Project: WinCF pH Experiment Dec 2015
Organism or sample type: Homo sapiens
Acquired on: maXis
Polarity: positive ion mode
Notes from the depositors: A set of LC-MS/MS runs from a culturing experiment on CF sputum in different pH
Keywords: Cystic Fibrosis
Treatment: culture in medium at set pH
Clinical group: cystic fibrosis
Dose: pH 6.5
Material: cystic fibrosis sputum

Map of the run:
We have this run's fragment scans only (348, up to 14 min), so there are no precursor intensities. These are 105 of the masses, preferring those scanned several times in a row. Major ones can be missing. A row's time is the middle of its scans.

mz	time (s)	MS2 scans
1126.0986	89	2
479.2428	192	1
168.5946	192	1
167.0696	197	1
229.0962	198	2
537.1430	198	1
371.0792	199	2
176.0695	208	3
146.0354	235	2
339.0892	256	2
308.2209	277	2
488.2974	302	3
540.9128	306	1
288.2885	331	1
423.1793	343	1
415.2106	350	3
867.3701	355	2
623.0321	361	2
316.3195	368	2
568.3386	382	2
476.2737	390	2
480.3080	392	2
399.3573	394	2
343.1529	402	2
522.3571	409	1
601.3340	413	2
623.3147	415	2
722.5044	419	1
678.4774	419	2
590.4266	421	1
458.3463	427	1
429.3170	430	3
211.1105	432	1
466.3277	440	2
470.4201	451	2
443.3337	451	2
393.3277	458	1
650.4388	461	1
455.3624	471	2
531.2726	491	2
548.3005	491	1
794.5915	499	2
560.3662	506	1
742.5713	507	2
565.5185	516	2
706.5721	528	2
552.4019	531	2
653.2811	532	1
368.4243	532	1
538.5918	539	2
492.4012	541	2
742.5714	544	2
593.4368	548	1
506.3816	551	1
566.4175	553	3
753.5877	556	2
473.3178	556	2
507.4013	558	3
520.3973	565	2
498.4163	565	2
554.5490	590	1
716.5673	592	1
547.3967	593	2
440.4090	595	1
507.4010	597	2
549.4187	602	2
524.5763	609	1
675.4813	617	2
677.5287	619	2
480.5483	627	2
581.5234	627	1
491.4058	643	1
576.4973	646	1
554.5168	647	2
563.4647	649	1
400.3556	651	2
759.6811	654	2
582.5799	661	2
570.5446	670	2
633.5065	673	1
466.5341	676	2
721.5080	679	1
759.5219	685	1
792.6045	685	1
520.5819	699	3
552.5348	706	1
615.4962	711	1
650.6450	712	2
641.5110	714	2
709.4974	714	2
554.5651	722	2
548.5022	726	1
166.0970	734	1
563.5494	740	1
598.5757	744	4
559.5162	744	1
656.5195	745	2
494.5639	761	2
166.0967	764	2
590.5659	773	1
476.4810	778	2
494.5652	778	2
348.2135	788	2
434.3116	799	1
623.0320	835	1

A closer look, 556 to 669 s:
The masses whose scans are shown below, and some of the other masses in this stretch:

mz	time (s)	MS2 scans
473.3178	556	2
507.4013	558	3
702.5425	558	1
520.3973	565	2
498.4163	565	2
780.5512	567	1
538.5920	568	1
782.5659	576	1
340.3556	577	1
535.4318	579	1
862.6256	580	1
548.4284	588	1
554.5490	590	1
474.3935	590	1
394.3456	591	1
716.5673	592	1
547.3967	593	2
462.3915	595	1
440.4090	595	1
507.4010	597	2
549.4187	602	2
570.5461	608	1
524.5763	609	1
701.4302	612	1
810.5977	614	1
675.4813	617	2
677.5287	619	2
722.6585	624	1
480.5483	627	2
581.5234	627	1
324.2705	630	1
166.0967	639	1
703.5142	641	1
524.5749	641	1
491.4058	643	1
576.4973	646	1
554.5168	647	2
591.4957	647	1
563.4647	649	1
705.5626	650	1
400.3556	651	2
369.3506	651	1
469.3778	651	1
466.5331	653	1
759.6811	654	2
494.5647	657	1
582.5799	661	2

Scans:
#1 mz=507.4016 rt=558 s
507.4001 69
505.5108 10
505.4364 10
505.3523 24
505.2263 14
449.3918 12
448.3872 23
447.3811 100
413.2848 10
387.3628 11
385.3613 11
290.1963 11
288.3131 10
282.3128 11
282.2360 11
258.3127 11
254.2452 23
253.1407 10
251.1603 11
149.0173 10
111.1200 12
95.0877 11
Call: Tentative composition C31H55O5+.

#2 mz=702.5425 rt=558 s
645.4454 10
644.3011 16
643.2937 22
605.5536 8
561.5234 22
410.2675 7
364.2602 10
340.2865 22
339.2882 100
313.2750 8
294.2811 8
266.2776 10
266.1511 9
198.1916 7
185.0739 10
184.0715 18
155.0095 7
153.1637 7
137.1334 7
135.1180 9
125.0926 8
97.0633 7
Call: Tentative composition C39H77NO7P+. (p = 0.82).
Fragment ions:
- m/z 97.0633 C6H9O+
- m/z 153.1637 C11H21+
- m/z 155.0095 C3H8O5P+
- m/z 184.0715 C5H15NO4P+
- m/z 339.2882 C21H39O3+
- m/z 410.2675 C19H41NO6P+
- m/z 561.5234 C37H69O3+ loss of C2H8NO4P

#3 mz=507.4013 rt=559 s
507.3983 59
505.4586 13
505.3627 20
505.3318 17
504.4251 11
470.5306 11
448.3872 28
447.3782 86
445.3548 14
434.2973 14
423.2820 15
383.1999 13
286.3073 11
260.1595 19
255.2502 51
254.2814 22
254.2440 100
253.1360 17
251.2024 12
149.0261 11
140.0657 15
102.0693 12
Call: Tentative composition C31H55O5+. This scan alone may not settle the call. Much of the strong signal is not assigned to this ion.

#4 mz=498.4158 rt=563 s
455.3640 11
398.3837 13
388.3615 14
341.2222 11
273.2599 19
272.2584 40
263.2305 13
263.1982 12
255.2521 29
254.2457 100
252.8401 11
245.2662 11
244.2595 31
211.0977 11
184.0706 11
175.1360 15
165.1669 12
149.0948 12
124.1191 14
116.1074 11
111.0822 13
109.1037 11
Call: Fragments with one fitting formula: 116.1074 C6H14NO+.

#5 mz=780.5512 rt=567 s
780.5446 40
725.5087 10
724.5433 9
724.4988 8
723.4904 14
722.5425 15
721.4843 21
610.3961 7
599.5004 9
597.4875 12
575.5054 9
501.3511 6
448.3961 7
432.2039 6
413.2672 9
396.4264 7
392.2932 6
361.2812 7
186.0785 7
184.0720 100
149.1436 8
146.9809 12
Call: Likely formula C44H78NO8P ([M+H]+, ion C44H79NO8P+). (p = 0.75).
Fragment ions:
- m/z 184.0720 C5H15NO4P+
- m/z 448.3961 C25H54NO5+
- m/z 501.3511 C24H54O8P+
- m/z 597.4875 C39H65O4+ loss of C5H14NO4P
- m/z 599.5004 C39H67O4+ loss of C5H12NO4P
- m/z 722.5425 C42H77NO6P+ loss of C2H2O2
- m/z 723.4904 C41H72O8P+ loss of C3H7N
- m/z 725.5087 C41H74O8P+ loss of C3H5N
- m/z 780.5446 precursor

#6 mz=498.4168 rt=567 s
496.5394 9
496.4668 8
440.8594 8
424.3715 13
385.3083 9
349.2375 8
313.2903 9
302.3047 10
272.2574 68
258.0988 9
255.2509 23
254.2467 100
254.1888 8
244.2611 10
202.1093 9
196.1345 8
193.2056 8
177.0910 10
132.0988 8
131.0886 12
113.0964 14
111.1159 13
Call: Fragments with one fitting formula: 113.0964 C7H13O+, 111.1159 C8H15+.

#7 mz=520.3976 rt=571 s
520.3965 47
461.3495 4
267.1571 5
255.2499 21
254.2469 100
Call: Candidate ion formulas, none certain: C31H54NO5+, score 0.40.

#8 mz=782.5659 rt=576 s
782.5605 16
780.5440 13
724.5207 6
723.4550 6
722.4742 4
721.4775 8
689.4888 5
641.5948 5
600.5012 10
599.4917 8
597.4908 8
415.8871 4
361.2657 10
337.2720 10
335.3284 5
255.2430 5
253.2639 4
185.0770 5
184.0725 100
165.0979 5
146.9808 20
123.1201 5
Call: Probably PC 36:4, C44H80NO8P, as [M+H]+. (p = 0.75).
Fragment ions:
- m/z 184.0725 C5H15NO4P+
- m/z 335.3284 C23H43O+
- m/z 337.2720 C21H37O3+
- m/z 689.4888 C41H70O6P+
- m/z 724.5207 C41H75NO7P+ loss of C3H6O
- m/z 782.5605 precursor

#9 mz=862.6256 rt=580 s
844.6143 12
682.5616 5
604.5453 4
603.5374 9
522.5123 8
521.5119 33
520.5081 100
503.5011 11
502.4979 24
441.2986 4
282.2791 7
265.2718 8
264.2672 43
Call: [M+H]+ of Hex2Cer 18:1;O2/16:0, C46H87NO13; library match, given at the level the spectrum supports.
Fragment ions:
- m/z 264.2672 C18H34N+
- m/z 282.2791 C18H36NO+
- m/z 502.4979 C34H64NO+
- m/z 520.5081 C34H66NO2+
- m/z 682.5616 C40H76NO7+ loss of C6H12O6
- m/z 844.6143 C46H86NO12+ loss of H2O

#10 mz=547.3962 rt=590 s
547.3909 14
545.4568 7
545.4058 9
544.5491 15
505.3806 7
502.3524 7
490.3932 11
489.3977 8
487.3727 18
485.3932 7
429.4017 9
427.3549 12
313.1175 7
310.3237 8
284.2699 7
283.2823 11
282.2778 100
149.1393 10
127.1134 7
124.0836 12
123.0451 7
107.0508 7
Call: Fragments with one fitting formula: 149.1393 C5H17N4O+.

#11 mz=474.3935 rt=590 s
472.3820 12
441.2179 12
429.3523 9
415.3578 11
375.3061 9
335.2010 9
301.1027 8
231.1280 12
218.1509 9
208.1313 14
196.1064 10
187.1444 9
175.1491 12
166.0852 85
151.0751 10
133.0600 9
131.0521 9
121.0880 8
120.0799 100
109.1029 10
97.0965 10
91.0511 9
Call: Composition C30H52NO3+; not identified further. (p = 0.97).
Fragment ions:
- m/z 120.0799 C8H10N+
- m/z 151.0751 C9H11O2+
- m/z 166.0852 C9H12NO2+
- m/z 208.1313 C12H18NO2+
- m/z 415.3578 C28H47O2+ loss of C2H5NO

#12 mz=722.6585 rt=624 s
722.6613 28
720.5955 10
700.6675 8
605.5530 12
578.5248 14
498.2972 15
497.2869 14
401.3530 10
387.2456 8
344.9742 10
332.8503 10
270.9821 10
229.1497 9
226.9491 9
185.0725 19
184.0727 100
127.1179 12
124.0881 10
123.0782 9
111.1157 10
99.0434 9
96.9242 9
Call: Fragments with one fitting formula: 111.1157 C8H15+.

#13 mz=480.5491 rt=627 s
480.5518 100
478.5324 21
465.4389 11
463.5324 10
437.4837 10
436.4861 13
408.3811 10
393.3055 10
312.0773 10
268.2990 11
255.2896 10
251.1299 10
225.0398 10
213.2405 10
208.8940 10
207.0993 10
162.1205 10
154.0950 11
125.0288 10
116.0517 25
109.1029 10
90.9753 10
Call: Tentative composition C33H70N+. This scan alone may not settle the call.

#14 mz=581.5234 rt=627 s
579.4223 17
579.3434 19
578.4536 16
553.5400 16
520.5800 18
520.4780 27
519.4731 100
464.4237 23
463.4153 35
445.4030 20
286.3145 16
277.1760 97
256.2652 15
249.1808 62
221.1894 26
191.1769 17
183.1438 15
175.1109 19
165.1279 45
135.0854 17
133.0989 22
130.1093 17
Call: Fragments with one fitting formula: 165.1279 C11H17O+.

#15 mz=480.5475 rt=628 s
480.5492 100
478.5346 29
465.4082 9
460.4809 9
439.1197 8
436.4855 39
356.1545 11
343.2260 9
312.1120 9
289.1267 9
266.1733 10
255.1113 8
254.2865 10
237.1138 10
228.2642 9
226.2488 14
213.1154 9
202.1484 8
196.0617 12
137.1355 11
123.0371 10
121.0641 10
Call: Tentative composition C33H70N+.

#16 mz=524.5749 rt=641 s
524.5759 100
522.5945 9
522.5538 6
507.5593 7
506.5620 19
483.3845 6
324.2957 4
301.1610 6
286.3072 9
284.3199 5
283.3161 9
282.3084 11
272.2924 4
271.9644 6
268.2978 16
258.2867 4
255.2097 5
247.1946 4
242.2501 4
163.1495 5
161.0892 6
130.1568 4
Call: Tentative composition C35H74NO+.

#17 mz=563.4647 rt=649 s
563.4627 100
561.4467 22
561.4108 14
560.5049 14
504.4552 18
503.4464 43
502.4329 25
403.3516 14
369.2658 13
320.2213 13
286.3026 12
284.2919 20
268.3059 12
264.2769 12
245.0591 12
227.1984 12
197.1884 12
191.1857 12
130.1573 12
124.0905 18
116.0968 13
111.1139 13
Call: Losses from the precursor: C2H4O2 to 503.4464.

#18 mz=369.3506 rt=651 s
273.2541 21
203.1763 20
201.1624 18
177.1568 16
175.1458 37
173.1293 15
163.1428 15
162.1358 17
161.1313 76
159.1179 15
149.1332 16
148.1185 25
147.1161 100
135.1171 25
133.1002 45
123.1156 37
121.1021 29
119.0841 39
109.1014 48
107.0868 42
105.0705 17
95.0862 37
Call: Composition C27H45+; not identified further. (p = 1.00).
Fragment ions:
- m/z 95.0862 C7H11+
- m/z 105.0705 C8H9+
- m/z 109.1014 C8H13+
- m/z 119.0841 C9H11+
- m/z 123.1156 C9H15+
- m/z 133.1002 C10H13+
- m/z 135.1171 C10H15+
- m/z 147.1161 C11H15+
- m/z 161.1313 C12H17+
- m/z 201.1624 C15H21+ loss of C12H24

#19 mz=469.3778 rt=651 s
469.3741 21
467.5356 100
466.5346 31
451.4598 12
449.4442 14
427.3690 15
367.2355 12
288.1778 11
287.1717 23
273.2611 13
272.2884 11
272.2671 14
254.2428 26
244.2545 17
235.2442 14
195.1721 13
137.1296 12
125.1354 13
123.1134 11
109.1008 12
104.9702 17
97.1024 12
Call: Losses from the precursor: C2H2O to 427.3690. Fragments with one fitting formula: 109.1008 C8H13+.

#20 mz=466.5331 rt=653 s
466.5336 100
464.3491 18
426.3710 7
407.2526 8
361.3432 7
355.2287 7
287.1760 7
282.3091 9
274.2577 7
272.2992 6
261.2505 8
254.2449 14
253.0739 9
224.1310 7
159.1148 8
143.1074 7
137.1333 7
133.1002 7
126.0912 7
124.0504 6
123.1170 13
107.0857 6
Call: Tentative composition C32H68N+. This scan alone may not settle the call.

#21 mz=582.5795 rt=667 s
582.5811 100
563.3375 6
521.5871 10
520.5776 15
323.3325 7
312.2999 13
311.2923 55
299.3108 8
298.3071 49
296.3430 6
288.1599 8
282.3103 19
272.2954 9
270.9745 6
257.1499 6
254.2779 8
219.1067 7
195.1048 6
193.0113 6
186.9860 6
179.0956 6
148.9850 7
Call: Tentatively the lipid Cer 37:0;O2 (C37H75NO3, [M+H]+). (p = 0.58).
Fragment ions:
- m/z 272.2954 C17H38NO+
- m/z 298.3071 C19H40NO+
- m/z 311.2923 C20H39O2+
- m/z 520.5776 C36H74N+ loss of CH2O3
- m/z 582.5811 precursor

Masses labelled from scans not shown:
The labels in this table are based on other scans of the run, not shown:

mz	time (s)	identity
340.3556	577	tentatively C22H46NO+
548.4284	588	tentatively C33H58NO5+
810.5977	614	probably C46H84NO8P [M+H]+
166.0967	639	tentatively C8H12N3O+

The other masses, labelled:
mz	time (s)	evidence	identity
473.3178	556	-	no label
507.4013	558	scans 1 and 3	tentatively C31H55O5+
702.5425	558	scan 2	tentatively C39H77NO7P+
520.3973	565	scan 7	no label
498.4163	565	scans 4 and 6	no label
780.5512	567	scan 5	probably C44H78NO8P [M+H]+
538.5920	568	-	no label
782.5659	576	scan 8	likely PC 36:4, C44H80NO8P [M+H]+
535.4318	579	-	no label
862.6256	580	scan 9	putatively Hex2Cer 18:1;O2/16:0, C46H87NO13 [M+H]+
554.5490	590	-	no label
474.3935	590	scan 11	C30H52NO3+
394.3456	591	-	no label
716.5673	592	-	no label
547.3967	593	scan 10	no label
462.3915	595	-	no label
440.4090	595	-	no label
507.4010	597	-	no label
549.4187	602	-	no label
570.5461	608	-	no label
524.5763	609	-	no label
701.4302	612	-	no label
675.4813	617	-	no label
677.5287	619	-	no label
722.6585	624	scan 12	no label
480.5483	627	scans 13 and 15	tentatively C33H70N+
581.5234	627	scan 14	no label
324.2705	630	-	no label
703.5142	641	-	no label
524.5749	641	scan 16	tentatively C35H74NO+
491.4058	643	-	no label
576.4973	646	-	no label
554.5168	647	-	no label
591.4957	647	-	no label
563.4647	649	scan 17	no label
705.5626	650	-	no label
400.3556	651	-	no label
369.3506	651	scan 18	C27H45+
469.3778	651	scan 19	no label
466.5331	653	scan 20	tentatively C32H68N+
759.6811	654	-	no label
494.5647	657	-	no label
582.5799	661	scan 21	tentatively Cer 37:0;O2, C37H75NO3 [M+H]+